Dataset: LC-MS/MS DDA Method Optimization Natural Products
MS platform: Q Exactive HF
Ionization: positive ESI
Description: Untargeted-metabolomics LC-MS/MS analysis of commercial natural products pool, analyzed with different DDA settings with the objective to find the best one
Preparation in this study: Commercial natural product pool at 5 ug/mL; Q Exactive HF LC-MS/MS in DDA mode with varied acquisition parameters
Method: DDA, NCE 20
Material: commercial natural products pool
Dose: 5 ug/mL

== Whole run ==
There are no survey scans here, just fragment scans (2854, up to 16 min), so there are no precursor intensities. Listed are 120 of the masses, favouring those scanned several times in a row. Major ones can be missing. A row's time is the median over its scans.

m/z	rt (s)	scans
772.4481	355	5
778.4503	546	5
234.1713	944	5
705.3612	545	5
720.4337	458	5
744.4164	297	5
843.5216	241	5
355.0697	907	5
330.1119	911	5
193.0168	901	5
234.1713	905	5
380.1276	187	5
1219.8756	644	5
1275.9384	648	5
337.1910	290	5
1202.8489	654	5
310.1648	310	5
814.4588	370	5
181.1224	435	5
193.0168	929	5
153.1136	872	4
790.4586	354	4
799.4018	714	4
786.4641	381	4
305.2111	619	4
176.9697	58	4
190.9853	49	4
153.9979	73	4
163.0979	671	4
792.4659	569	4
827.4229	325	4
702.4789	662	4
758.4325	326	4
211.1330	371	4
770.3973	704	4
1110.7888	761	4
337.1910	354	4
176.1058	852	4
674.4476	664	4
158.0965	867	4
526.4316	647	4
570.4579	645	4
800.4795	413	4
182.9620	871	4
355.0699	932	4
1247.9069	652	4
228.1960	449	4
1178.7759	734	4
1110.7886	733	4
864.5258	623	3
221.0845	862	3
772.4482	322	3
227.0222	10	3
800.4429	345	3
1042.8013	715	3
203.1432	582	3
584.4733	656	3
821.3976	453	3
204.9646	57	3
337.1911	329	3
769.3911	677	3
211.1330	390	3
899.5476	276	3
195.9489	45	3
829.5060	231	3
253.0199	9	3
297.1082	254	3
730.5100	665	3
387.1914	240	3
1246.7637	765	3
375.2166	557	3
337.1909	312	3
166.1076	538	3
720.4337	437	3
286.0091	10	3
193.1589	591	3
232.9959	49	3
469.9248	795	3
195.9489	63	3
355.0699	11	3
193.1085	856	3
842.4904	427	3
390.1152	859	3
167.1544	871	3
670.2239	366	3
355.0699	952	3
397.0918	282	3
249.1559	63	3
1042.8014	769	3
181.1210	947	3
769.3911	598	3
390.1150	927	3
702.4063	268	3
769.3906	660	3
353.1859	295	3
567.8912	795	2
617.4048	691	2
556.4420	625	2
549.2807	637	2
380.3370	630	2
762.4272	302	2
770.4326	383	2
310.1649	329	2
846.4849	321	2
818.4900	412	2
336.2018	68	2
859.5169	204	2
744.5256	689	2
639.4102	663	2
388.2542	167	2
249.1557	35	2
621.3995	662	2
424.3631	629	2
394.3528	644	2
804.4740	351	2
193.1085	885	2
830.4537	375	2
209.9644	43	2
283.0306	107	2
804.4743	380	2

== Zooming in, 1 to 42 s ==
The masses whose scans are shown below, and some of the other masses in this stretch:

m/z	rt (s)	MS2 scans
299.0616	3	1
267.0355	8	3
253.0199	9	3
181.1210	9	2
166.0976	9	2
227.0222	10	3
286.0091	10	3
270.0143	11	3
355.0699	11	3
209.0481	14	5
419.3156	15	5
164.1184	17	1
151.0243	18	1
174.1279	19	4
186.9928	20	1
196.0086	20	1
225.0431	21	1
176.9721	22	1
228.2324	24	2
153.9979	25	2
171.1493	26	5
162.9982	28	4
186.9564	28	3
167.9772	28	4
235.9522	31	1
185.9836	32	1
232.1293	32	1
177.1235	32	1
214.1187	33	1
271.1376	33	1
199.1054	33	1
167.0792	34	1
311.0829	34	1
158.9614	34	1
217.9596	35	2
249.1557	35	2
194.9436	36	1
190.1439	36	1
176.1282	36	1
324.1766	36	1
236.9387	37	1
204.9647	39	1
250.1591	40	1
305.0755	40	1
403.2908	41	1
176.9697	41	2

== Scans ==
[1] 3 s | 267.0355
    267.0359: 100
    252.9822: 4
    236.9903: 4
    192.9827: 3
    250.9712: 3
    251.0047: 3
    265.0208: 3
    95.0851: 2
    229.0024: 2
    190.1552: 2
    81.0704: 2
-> Reads as metal adduct ion. A better scan would help confirm this. (p = 0.95)

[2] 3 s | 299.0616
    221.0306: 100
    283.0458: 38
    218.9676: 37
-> Ion formula probably C10H19O6S2+. (p = 0.54).
Peaks: 221.0306 = C8H13O3S2+ loss of C2H6O3

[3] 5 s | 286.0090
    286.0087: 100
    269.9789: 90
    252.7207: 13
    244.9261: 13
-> Reads as inorganic or metal-containing ion. A better scan would help confirm this. (p = 0.78)

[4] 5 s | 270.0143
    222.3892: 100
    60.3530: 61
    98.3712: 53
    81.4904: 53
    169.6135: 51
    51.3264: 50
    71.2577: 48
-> Likely magnesium adduct ion: MgC14H7O3Na+. A better scan would help confirm this. (p = 0.94)

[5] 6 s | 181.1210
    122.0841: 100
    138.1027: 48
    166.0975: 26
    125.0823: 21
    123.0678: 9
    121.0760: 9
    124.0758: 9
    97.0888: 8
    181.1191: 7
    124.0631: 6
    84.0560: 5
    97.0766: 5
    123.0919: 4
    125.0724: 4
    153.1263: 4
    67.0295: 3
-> Low-mass fragments fit 166.0975 C8H12N3O+, 138.1027 C7H12N3+, 125.0823 C5H9N4+, 124.0758 C7H10NO+, 121.0760 C7H9N2+, 84.0560 C3H6N3+. No formula scored well. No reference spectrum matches.

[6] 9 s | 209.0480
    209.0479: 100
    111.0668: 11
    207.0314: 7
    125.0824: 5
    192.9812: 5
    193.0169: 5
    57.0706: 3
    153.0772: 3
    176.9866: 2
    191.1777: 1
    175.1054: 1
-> Reads as metal adduct ion. A better scan would help confirm this. (p = 0.95)

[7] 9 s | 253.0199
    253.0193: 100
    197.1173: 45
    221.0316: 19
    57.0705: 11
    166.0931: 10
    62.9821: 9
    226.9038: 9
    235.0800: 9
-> Likely iron adduct ion: FeC7H17O4S+. A better scan would help confirm this. (p = 0.90)

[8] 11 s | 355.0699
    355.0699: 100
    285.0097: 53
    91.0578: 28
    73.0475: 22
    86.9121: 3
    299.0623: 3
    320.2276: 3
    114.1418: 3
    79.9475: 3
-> Reads as siloxane background ion. (p = 0.95)

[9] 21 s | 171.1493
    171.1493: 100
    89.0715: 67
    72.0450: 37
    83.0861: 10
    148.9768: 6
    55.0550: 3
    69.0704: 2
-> Likely formula C9H18N2O ([M+H]+, ion C9H19N2O+). (p = 0.89).
Peaks: 171.1493 = precursor; 89.0715 = C3H9N2O+ loss of C6H10; 83.0861 = C6H11+ loss of C3H8N2O; 72.0450 = C3H6NO+ loss of C6H13N; 55.0550 = C4H7+ loss of C5H12N2O
Ranked candidates for C9H18N2O [M+H]+: 3-Cyclohexyl-1,1-dimethylurea, CN(C)C(=O)NC1CCCCC1 0.14; other 0.86

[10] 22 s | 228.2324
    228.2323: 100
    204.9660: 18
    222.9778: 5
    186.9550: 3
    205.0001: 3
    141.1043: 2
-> Ion formula probably C14H30NO+. A better scan would help confirm this.

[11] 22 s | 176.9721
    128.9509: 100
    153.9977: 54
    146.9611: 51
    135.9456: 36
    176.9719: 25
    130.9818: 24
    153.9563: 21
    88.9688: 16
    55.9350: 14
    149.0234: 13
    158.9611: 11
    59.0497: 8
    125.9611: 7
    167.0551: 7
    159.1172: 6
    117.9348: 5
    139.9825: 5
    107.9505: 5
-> Reads as inorganic or metal-containing ion. (p = 0.80)

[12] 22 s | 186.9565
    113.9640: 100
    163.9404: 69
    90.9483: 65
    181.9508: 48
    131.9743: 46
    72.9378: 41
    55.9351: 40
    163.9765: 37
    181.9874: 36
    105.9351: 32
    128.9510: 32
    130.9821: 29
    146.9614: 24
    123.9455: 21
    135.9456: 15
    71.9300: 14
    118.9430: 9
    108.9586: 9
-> Reads as inorganic or metal-containing ion. (p = 0.80)

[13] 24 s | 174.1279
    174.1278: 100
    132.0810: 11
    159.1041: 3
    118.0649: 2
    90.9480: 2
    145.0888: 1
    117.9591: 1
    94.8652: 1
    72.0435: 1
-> Tentatively 2,2,4-Trimethyl-1,2-dihydroquinoline, CC1=CC(C)(C)Nc2ccccc21 (C12H15N, [M+H]+). (p = 0.64).
Peaks: 174.1278 = precursor; 159.1041 = C11H13N+•; 145.0888 = C10H11N+•; 132.0810 = C9H10N+ loss of C3H6; 118.0649 = C8H8N+ loss of C4H8
Ranked candidates for C12H15N [M+H]+: 2,2,4-Trimethyl-1,2-dihydroquinoline, CC1=CC(C)(C)Nc2ccccc21 0.64; other 0.36

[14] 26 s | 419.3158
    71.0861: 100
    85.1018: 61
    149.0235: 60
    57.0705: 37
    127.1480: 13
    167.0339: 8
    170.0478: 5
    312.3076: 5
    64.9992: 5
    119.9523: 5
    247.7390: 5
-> Likely formula C26H42O4 ([M+H]+, ion C26H43O4+). (p = 0.96). Likely class: Benzene and substituted derivatives.
Peaks: 167.0339 = C8H7O4+; 149.0235 = C8H5O3+; 127.1480 = C9H19+; 85.1018 = C6H13+; 71.0861 = C5H11+; 57.0705 = C4H9+

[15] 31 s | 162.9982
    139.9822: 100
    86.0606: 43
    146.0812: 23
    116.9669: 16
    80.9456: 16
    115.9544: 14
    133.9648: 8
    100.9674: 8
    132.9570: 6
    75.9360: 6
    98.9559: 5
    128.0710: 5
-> Reads as inorganic or metal-containing ion. (p = 0.80)

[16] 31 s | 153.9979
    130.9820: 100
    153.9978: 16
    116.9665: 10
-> Reads as inorganic or metal-containing ion. (p = 0.80)

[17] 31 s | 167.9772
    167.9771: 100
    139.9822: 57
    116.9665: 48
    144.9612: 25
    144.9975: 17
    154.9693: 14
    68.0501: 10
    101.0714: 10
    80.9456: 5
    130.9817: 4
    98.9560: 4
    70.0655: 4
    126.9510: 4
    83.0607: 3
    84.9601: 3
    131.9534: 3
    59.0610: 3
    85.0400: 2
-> Reads as inorganic or metal-containing ion. (p = 0.80)

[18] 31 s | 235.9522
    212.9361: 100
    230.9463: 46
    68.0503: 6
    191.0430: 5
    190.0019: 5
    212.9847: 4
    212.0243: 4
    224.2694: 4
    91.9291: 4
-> Reads as inorganic or metal-containing ion. (p = 0.65)

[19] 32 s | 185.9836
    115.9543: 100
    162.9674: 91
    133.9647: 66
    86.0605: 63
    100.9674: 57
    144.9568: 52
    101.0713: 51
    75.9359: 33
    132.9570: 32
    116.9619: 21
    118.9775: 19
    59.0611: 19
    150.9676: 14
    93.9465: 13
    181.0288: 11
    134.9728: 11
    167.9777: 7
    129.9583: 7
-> Reads as inorganic or metal-containing ion. (p = 0.80)

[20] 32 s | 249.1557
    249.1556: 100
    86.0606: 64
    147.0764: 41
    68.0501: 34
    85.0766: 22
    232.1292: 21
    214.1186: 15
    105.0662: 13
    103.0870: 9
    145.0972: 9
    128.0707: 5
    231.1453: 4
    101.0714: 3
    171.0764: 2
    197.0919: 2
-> Putatively Negamycin (C9H20N4O4, [M+H]+): CN(CC(=O)O)NC(=O)CC(N)CC(O)CN. Compound class: Organic acids and derivatives / Carboxylic acids and derivatives.
Peaks: 249.1556 = precursor; 232.1292 = C9H18N3O4+ loss of NH3; 214.1186 = C9H16N3O3+ loss of H2O + NH3; 171.0764 = C7H11N2O3+; 147.0764 = C5H11N2O3+ (piece *CC(=O)NN(C)CC(=O)O); 145.0972 = C6H13N2O2+ (piece *C(=O)CC(N)CC(O)CN); 128.0707 = C6H10NO2+ loss of C3H11N3O2; 105.0662 = C3H9N2O2+ loss of C6H12N2O2; 103.0870 = C4H11N2O+ (piece *C(N)CC(O)CN); 101.0714 = C4H9N2O+ loss of C5H12N2O3; 86.0606 = C4H8NO+ loss of C5H13N3O3; 85.0766 = C4H9N2+ loss of C5H12N2O4; 68.0501 = C4H6N+ loss of C5H15N3O4

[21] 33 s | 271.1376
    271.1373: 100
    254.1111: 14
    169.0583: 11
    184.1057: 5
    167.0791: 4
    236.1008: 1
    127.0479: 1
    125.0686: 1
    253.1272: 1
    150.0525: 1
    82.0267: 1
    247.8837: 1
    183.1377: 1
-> Appears at about the same time as scan 20, and together they fit one molecule, C9H20N4O4, as [M+H]+ there and [M+Na]+ here. Likely Negamycin, CN(CC(=O)O)NC(=O)CC(N)CC(O)CN (C9H20N4O4, [M+Na]+). (p = 0.75). Likely class: Carboxylic acids and derivatives.
Peaks: 271.1373 = precursor; 254.1111 = C9H17N3NaO4+ loss of NH3; 253.1272 = C9H18N4NaO3+ loss of H2O; 184.1057 = C6H15N3NaO2+ loss of C3H5NO2; 169.0583 = C5H10N2NaO3+ loss of C4H10N2O; 167.0791 = C6H12N2NaO2+ loss of C3H8N2O2; 150.0525 = C6H9NNaO2+ loss of C3H11N3O2; 127.0479 = C3H8N2NaO2+ loss of C6H12N2O2; 125.0686 = C4H10N2NaO+ loss of C5H10N2O3; 82.0267 = C2H5NNaO+ loss of C7H15N3O3
Ranked candidates for C9H20N4O4 [M+Na]+: Negamycin, CN(CC(=O)O)NC(=O)CC(N)CC(O)CN 0.75; other 0.25

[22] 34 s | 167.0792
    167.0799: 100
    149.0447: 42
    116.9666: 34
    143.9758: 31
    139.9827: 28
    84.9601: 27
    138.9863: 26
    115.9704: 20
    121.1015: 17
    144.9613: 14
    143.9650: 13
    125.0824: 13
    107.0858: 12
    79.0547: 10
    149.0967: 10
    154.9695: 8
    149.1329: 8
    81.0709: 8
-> Low-mass fragments fit 125.0824 C5H9N4+. No formula scored well. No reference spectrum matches.

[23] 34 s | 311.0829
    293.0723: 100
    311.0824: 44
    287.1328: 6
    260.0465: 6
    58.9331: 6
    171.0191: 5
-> Neutral losses: H2O to 293.0723. Formula candidates: C18H16O3P+, score 0.50; C17H12FN2O3+, score 0.49. Top candidate: [M+H]+ of C18H15O3P. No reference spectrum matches.

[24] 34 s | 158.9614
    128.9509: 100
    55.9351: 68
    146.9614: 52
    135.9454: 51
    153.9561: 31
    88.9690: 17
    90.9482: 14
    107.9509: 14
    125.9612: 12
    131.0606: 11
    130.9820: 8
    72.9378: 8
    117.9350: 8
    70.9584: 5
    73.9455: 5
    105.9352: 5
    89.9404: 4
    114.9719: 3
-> Reads as salt cluster ion. (p = 0.80)

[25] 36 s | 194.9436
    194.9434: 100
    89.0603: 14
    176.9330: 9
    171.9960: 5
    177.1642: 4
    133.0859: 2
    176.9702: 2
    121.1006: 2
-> Neutral losses: H2O to 176.9330. No formula scored well. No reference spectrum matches.

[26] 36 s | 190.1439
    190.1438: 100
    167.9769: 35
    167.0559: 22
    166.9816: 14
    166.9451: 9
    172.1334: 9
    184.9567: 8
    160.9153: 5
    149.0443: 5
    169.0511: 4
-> Ion formula probably C9H20NO3+. A better scan would help confirm this.

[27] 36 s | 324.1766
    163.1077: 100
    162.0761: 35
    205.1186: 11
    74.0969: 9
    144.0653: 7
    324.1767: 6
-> Likely formula C12H25N3O7 ([M+H]+, ion C12H26N3O7+). (p = 0.99). Likely class: Organooxygen compounds.
Peaks: 324.1767 = precursor; 205.1186 = C8H17N2O4+ loss of C4H9NO3; 163.1077 = C6H15N2O3+ loss of C6H11NO4; 162.0761 = C6H12NO4+ loss of C6H14N2O3; 144.0653 = C6H10NO3+ loss of C6H16N2O4; 74.0969 = C4H12N+

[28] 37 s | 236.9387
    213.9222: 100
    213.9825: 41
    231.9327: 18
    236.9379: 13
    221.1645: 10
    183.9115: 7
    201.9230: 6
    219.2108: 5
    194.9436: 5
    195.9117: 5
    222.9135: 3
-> Reads as inorganic or metal-containing ion. (p = 0.80)

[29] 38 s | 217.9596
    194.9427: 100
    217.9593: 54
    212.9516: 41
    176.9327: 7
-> Reads as inorganic or metal-containing ion. (p = 0.80)

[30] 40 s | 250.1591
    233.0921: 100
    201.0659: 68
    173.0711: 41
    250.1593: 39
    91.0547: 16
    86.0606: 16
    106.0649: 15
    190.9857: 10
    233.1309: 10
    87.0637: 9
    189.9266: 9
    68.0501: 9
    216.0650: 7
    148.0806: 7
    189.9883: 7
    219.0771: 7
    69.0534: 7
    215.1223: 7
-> Composition C9H21N4O4+; not identified further. The selected precursor is its M+1 isotope peak.

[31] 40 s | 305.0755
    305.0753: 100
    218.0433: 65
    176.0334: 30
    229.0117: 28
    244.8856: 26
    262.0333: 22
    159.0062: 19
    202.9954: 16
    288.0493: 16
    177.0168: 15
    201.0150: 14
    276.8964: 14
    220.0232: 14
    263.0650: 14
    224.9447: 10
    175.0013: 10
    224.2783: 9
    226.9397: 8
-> Neutral losses: NH3 to 288.0493, C2H2O to 263.0650, C5H7NO3 to 176.0334. No formula scored well. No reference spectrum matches.

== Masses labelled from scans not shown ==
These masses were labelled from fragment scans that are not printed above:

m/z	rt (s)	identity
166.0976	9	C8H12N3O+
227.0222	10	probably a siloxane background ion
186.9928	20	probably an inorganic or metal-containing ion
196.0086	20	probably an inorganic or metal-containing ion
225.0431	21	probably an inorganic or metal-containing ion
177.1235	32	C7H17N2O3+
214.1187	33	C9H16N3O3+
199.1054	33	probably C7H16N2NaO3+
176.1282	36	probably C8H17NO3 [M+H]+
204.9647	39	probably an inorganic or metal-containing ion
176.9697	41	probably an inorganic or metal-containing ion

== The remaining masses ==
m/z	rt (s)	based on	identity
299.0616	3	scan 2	tentatively C10H19O6S2+
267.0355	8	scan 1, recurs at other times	probably a metal adduct ion (perhaps background, or a peak's tail)
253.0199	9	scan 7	probably an iron adduct ion
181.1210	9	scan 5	unassigned
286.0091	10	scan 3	probably an inorganic or metal-containing ion
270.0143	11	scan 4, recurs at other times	probably a magnesium adduct ion (perhaps background, or a peak's tail)
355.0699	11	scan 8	probably a siloxane background ion
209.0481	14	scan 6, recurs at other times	probably a metal adduct ion (perhaps background, or a peak's tail)
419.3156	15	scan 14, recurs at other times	probably C26H42O4 [M+H]+ (perhaps background, or a peak's tail)
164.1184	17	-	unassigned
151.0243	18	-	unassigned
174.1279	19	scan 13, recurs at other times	tentatively 2,2,4-Trimethyl-1,2-dihydroquinoline, C12H15N [M+H]+, usually a lab contaminant (perhaps background, or a peak's tail)
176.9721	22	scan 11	probably an inorganic or metal-containing ion
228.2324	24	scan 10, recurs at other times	tentatively C14H30NO+ (perhaps background, or a peak's tail)
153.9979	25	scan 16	probably an inorganic or metal-containing ion
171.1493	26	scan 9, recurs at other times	probably C9H18N2O [M+H]+ (perhaps background, or a peak's tail)
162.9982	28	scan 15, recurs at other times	probably an inorganic or metal-containing ion (perhaps background, or a peak's tail)
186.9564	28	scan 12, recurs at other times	probably an inorganic or metal-containing ion (perhaps background, or a peak's tail)
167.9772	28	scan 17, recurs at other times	probably an inorganic or metal-containing ion (perhaps background, or a peak's tail)
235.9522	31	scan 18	probably an inorganic or metal-containing ion
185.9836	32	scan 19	probably an inorganic or metal-containing ion
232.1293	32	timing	probably [M+H-NH3]+ of the molecule that gives 249.1557 (putatively Negamycin)
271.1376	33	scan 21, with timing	probably [M+Na]+ of the molecule that gives 249.1557 (putatively Negamycin)
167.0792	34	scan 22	unassigned
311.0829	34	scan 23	unassigned
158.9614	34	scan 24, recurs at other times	probably a salt cluster ion (perhaps background, or a peak's tail)
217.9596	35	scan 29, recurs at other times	probably an inorganic or metal-containing ion (perhaps background, or a peak's tail)
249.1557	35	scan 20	putatively Negamycin, C9H20N4O4 [M+H]+
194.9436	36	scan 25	unassigned
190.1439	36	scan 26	tentatively C9H20NO3+
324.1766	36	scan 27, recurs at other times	probably C12H25N3O7 [M+H]+ (perhaps background, or a peak's tail)
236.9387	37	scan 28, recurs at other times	probably an inorganic or metal-containing ion (perhaps background, or a peak's tail)
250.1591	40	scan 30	perhaps an isotope peak of C9H21N4O4+
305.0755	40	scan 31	unassigned
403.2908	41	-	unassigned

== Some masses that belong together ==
- At 35 s, 3 masses probably come from one molecule, putatively Negamycin (C9H20N4O4): 249.1557 [M+H]+, 271.1376 [M+Na]+ and 232.1293 [M+H-NH3]+.